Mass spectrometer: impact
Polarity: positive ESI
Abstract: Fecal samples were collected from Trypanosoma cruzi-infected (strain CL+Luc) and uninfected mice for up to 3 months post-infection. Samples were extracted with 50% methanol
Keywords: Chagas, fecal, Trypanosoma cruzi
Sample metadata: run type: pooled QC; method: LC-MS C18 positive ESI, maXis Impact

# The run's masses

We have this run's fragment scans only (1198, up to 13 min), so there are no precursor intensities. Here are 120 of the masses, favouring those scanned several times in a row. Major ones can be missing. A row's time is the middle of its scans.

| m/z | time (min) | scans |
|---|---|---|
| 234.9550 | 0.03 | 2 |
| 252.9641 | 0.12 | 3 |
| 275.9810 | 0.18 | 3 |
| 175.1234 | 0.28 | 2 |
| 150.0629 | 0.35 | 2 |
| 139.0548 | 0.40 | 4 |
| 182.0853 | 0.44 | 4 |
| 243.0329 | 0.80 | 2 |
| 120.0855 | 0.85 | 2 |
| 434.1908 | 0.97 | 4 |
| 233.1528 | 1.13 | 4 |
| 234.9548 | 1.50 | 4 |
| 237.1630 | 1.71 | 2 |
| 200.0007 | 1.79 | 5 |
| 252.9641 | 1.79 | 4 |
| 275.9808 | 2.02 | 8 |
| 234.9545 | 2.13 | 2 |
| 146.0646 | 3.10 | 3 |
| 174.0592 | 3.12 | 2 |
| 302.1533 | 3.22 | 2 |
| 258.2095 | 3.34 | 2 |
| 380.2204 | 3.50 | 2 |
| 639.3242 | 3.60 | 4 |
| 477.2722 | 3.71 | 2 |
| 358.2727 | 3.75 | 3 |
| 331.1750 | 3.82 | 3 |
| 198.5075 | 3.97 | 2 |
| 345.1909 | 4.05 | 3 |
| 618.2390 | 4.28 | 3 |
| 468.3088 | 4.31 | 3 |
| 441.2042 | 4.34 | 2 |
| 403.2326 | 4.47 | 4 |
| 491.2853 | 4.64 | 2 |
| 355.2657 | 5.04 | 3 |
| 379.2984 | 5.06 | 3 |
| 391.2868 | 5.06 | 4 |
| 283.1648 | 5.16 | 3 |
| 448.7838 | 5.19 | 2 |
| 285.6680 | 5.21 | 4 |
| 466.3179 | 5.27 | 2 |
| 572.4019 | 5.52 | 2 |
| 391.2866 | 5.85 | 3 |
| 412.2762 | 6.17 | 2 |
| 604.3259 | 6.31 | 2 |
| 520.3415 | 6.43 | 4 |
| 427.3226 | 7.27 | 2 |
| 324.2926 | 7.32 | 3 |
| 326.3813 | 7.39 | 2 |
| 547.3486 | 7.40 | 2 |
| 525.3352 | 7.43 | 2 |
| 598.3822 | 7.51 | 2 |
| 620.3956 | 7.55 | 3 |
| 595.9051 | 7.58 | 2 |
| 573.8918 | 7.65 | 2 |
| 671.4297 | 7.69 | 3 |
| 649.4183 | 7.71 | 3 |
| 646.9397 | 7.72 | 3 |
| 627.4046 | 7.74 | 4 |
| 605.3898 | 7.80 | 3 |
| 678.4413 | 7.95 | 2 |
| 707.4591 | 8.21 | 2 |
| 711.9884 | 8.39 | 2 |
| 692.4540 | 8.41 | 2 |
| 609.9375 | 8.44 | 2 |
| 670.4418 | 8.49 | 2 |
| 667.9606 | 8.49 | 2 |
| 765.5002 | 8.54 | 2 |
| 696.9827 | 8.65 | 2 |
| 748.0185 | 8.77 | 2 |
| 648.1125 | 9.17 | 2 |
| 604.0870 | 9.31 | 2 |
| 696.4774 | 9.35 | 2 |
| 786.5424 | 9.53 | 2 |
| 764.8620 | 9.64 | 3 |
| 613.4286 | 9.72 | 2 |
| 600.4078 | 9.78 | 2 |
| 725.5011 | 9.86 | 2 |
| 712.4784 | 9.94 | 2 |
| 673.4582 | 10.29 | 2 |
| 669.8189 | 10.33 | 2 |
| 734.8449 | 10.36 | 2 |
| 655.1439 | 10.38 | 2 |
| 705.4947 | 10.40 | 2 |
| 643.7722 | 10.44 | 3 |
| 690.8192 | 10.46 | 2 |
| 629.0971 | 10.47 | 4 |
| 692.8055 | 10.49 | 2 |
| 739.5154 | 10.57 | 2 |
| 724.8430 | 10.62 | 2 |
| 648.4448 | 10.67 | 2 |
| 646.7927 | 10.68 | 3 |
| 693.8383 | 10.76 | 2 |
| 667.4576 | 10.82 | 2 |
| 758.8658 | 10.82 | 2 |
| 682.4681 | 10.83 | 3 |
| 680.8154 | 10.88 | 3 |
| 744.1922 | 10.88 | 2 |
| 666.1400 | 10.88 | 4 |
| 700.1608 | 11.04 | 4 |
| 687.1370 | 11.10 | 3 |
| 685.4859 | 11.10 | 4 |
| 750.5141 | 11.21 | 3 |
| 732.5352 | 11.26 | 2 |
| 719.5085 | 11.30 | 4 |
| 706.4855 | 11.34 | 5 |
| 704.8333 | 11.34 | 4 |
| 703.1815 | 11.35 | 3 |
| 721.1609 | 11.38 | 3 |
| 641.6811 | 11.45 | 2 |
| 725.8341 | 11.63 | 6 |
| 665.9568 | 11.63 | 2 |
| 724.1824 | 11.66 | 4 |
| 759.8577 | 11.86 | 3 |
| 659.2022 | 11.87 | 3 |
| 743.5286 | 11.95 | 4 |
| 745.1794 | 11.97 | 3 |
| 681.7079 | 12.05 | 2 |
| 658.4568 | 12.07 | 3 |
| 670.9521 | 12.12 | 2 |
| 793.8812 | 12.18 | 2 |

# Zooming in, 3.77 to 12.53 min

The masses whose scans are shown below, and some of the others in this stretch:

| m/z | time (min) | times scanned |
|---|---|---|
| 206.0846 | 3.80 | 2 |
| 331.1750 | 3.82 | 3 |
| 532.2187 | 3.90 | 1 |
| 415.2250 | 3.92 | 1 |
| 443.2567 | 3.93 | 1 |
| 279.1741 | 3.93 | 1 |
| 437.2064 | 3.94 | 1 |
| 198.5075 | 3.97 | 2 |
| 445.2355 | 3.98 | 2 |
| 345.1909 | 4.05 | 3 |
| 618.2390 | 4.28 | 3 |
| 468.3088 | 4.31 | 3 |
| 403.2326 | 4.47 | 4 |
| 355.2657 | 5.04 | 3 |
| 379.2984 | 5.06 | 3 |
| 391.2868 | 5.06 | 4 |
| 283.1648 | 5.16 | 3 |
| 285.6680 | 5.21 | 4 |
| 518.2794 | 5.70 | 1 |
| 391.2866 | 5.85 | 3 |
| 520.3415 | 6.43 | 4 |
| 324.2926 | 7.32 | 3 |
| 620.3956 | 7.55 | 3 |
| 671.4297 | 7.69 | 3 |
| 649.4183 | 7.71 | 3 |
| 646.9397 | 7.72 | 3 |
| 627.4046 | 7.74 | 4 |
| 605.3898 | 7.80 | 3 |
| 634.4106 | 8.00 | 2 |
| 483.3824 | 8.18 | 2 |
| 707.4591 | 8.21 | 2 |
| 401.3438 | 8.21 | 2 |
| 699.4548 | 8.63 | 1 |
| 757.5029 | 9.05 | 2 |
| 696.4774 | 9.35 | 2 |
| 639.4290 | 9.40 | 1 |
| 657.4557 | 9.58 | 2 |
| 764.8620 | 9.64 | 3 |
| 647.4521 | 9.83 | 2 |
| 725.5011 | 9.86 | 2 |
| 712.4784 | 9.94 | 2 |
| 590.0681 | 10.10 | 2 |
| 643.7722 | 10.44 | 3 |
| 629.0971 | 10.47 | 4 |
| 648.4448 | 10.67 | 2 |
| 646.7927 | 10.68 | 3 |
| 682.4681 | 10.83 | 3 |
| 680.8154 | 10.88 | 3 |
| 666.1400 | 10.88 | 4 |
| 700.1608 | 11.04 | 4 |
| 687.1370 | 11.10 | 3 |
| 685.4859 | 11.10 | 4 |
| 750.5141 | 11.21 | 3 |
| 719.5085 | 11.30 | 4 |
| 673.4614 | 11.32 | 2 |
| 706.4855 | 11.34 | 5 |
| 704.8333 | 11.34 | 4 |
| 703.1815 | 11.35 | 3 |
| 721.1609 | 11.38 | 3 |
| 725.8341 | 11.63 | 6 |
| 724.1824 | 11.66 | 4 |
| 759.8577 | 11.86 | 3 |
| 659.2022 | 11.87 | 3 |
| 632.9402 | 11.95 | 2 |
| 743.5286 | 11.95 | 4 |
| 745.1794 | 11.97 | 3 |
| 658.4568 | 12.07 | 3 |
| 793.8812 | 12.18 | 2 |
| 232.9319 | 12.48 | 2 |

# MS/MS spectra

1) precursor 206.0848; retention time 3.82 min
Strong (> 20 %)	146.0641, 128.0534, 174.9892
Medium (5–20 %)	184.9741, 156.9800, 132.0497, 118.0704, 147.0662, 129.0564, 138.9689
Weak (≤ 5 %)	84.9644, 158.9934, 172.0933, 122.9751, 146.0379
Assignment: Tentative composition C11H12NO3+. Much of the strong signal is not assigned to this ion.

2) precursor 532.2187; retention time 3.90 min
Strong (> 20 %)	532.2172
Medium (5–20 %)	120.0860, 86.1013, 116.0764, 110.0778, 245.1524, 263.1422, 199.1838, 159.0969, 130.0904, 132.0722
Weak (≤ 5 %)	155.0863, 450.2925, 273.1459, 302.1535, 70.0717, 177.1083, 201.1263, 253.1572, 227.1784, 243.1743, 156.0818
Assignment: By mass alone: 156.0818 C11H10N+. Formula: undetermined. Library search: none.

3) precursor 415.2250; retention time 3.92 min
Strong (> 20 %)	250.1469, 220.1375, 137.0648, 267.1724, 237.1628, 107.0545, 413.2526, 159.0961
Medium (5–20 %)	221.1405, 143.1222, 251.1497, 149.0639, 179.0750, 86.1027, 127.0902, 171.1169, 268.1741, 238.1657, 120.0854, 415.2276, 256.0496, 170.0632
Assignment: Ion C23H31N2O5+, likely [M+H]+ of C23H30N2O5; structure open.

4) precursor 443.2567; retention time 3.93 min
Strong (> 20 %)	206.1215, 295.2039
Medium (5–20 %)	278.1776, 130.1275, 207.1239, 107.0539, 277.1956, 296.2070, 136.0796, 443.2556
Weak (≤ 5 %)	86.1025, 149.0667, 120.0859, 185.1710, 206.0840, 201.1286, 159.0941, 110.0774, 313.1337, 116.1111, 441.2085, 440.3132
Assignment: Tentative composition C25H35N2O5+. This scan alone may not settle the call. Much of the strong signal is not assigned to this ion.

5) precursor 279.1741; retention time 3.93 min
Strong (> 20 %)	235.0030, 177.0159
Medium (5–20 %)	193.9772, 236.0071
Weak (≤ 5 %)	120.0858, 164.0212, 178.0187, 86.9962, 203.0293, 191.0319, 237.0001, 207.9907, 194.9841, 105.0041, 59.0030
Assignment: Tentative composition C15H23N2O3+. This scan alone may not settle the call. Much of the strong signal is not assigned to this ion.

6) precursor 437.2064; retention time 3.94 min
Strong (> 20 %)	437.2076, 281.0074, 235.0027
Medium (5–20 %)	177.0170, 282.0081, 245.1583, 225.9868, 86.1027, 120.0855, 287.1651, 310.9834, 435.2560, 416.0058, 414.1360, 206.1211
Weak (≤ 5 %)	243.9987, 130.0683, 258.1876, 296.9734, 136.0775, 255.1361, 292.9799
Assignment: Comes out with scan 3, and together they fit one molecule, C23H30N2O5, as [M+H]+ there and [M+Na]+ here. That would make the ion C23H30N2NaO5+.

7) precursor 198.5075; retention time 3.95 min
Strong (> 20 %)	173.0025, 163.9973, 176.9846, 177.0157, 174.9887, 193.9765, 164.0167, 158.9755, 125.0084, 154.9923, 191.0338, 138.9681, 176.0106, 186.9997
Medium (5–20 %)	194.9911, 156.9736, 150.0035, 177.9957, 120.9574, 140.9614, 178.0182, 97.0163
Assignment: Reads as inorganic or metal-containing ion. This scan alone may not settle the call. (p = 0.76)

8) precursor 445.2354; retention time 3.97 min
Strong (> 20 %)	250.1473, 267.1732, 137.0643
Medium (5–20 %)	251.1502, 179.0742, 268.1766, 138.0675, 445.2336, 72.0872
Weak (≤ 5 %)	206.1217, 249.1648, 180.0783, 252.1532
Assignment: [M+H]+ of C24H32N2O6; best candidate, uncertain: JBIR-94, COc1cc(CCC(=O)NCCCCNC(=O)CCc2ccc(O)c(OC)c2)ccc1O. (p = 0.67).
Assigned peaks: 267.1732: C14H23N2O3+ | 445.2336: C24H33N2O6+ precursor
Ranked candidates for C24H32N2O6 [M+H]+: JBIR-94, COc1cc(CCC(=O)NCCCCNC(=O)CCc2ccc(O)c(OC)c2)ccc1O, p=67% | none of these, p=33%

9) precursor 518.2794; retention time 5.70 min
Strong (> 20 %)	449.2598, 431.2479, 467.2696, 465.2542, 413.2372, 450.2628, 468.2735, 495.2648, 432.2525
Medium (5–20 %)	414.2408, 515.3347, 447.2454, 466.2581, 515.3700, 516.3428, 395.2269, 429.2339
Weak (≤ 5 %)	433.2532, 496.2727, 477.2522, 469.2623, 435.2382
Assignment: Ranked ion formulas (unconfirmed): C25H44NO8S+, score 0.15. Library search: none.

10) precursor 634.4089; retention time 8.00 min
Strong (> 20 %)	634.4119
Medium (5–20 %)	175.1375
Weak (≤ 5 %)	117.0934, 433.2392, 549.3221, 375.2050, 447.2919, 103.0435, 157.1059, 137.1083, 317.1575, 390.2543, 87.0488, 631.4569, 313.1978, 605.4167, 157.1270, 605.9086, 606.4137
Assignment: Precursor loses CO to 606.4137. By mass alone: 137.1083 C8H13N2+. Formula: undetermined. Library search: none.

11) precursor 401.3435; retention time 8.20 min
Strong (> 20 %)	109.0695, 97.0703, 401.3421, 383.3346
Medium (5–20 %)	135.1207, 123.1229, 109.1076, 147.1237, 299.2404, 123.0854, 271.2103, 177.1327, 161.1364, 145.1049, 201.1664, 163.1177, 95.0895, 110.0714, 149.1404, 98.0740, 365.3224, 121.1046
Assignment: Ion C27H45O2+, likely [M+H]+ of C27H44O2; structure open. Much of the strong signal is not assigned to this ion.

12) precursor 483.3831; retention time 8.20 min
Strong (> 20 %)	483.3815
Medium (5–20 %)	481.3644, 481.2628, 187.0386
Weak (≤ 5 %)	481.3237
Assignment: Tentative composition C30H52NaO3+.

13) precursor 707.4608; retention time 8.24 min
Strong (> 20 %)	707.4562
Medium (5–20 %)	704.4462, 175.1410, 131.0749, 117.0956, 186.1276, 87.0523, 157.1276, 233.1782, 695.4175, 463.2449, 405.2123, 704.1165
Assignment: Tentative composition C34H68NaO13+. This scan alone may not settle the call.

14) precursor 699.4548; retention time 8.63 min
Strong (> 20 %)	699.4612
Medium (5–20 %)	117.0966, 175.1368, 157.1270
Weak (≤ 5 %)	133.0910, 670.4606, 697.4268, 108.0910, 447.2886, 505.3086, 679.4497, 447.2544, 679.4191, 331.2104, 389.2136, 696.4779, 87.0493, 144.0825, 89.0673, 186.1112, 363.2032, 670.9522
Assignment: Precursor loses HF to 679.4497. By mass alone: 144.0825 C10H10N+. Formula: undetermined. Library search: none.

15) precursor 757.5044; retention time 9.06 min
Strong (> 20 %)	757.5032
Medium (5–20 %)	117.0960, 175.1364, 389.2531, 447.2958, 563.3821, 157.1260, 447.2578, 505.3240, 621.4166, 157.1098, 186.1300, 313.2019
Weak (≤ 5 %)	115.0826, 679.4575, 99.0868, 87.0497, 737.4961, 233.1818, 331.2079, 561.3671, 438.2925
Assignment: Precursor loses HF to 737.4961, C6H6 to 679.4575. Formula: undetermined. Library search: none.

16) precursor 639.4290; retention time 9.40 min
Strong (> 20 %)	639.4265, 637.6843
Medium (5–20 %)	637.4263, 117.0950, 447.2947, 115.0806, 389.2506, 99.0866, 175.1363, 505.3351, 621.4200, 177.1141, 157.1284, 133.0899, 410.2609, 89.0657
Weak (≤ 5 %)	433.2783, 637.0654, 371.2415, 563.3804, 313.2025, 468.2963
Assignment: Precursor loses H2O to 621.4200. Formula: undetermined. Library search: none.

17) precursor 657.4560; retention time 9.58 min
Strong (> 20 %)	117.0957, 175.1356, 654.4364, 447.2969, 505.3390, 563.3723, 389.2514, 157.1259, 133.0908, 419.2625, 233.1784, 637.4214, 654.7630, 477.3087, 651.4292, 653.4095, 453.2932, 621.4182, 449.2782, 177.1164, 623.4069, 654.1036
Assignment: Tentative composition C34H66NaO10+. This spectrum alone may not be enough to confirm it. Much of the strong signal is not assigned to this ion.

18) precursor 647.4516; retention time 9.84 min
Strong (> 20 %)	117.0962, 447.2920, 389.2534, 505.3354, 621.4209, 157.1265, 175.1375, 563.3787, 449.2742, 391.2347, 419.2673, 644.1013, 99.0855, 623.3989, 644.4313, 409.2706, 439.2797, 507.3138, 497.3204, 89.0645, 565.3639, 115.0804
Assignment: Tentative composition C36H64NaO8+. This spectrum alone may not be enough to confirm it. Much of the strong signal is not assigned to this ion.

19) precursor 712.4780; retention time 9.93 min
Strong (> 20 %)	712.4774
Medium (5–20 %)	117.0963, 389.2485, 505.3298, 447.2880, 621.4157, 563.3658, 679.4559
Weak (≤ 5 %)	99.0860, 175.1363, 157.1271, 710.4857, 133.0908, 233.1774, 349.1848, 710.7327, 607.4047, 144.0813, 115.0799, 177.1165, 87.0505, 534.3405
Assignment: Precursor loses C3H9NO2 to 621.4157. Formula: undetermined. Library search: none.

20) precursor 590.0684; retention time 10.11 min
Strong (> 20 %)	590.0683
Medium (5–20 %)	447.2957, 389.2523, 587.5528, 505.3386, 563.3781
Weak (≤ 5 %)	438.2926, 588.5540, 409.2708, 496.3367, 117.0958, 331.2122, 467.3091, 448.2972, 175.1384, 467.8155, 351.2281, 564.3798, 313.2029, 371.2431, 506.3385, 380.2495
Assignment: Reads as inorganic or metal-containing ion. This scan alone may not settle the call. (p = 0.78)

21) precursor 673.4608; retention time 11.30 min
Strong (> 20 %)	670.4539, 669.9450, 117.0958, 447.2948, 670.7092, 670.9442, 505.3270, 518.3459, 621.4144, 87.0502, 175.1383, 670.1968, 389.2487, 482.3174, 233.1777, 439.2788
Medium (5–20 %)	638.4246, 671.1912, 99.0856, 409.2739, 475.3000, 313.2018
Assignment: Precursor loses H2O + NH3 to 638.4246. Formula: undetermined. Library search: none.

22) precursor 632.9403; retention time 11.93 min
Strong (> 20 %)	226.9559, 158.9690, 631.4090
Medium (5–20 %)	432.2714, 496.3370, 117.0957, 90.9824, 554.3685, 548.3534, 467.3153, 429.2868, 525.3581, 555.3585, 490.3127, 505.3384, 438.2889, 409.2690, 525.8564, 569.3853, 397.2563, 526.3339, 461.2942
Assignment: Reads as inorganic or metal-containing ion. This scan alone may not settle the call. (p = 0.67)

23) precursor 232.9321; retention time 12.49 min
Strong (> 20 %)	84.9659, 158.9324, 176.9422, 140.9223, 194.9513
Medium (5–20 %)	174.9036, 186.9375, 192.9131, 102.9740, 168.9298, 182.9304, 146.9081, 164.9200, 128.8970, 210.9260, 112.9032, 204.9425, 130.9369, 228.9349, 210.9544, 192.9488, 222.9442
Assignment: Reads as inorganic or metal-containing ion. (p = 0.80)

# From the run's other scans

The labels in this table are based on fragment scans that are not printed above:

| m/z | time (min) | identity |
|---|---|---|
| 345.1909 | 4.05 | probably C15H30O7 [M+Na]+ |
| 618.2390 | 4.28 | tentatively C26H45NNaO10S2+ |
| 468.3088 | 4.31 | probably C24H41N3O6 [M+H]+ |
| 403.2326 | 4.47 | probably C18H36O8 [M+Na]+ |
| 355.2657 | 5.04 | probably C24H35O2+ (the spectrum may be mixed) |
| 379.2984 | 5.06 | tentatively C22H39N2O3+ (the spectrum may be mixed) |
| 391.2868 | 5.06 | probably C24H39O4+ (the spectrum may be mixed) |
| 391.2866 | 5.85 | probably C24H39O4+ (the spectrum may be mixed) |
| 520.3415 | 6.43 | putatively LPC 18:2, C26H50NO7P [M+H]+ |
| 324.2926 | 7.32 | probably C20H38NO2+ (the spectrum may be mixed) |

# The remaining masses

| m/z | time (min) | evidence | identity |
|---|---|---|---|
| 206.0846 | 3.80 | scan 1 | tentatively C11H12NO3+ (the spectrum may be mixed) |
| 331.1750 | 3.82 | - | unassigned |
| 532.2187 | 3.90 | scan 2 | unassigned |
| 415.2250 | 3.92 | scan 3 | probably C23H30N2O5 [M+H]+ |
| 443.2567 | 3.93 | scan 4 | tentatively C25H35N2O5+ (the spectrum may be mixed) |
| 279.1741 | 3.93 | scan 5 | tentatively C15H23N2O3+ (the spectrum may be mixed) |
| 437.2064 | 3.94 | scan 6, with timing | probably [M+Na]+ of the molecule that gives 415.2250 (C23H30N2O5) |
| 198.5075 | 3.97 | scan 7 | probably an inorganic or metal-containing ion |
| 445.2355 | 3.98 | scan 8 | tentatively JBIR-94, C24H32N2O6 [M+H]+ |
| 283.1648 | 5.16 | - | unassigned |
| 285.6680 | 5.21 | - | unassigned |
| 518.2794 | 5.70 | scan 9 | unassigned |
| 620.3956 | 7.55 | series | likely an ethoxylated polymer, in a series 44.026 Da apart in neutral mass |
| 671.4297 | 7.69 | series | likely an ethoxylated polymer, in a series 44.026 Da apart in neutral mass |
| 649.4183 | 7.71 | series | likely an ethoxylated polymer, in a series 44.026 Da apart in neutral mass |
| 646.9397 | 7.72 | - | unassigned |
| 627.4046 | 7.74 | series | likely an ethoxylated polymer, in a series 44.026 Da apart in neutral mass |
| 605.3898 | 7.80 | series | likely an ethoxylated polymer, in a series 44.026 Da apart in neutral mass |
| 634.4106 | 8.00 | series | likely an ethoxylated polymer, in a series 44.026 Da apart in neutral mass |
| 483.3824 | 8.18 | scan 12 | tentatively C30H52NaO3+ |
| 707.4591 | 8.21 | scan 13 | tentatively C34H68NaO13+, in a PEG-type series, so probably a contaminant |
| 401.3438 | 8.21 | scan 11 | probably C27H44O2 [M+H]+ (the spectrum may be mixed) |
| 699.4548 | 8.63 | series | likely an ethoxylated polymer, in a series 44.026 Da apart in neutral mass |
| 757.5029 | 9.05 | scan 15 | unassigned |
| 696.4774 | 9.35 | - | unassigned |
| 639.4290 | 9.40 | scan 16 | unassigned |
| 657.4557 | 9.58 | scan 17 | tentatively C34H66NaO10+ (the spectrum may be mixed), in a PEG-type series, so probably a contaminant |
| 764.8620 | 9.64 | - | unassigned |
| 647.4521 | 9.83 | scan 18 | tentatively C36H64NaO8+ (the spectrum may be mixed), in a PEG-type series, so probably a contaminant |
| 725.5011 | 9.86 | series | likely an ethoxylated polymer, in a series 44.026 Da apart in neutral mass |
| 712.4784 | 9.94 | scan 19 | unassigned |
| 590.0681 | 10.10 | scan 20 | probably an inorganic or metal-containing ion |
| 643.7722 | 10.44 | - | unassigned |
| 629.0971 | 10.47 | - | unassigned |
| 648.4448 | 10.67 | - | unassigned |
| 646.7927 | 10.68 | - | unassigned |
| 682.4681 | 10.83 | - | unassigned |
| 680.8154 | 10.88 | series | likely an ethoxylated polymer, in a series 44.026 Da apart in neutral mass |
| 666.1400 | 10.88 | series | likely an ethoxylated polymer, in a series 44.026 Da apart in neutral mass |
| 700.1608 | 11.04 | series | likely an ethoxylated polymer, in a series 44.026 Da apart in neutral mass |
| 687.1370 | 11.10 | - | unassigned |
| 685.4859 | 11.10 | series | likely an ethoxylated polymer, in a series 44.026 Da apart in neutral mass |
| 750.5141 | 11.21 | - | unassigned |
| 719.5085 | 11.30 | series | likely an ethoxylated polymer, in a series 44.026 Da apart in neutral mass |
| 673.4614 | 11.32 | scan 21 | unassigned |
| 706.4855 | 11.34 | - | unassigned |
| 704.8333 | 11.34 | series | likely an ethoxylated polymer, in a series 44.026 Da apart in neutral mass |
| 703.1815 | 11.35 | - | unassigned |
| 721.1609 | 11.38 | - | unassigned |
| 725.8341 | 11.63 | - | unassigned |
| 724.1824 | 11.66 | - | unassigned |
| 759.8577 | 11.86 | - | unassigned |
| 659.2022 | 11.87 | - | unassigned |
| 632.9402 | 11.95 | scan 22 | probably an inorganic or metal-containing ion |
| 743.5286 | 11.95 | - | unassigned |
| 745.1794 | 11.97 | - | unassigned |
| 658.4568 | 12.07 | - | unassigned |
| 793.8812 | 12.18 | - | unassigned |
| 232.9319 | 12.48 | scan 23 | probably an inorganic or metal-containing ion |

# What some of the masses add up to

- At 3.92 min, 2 masses probably come from one molecule, C23H30N2O5: 415.2250 [M+H]+ and 437.2064 [M+Na]+.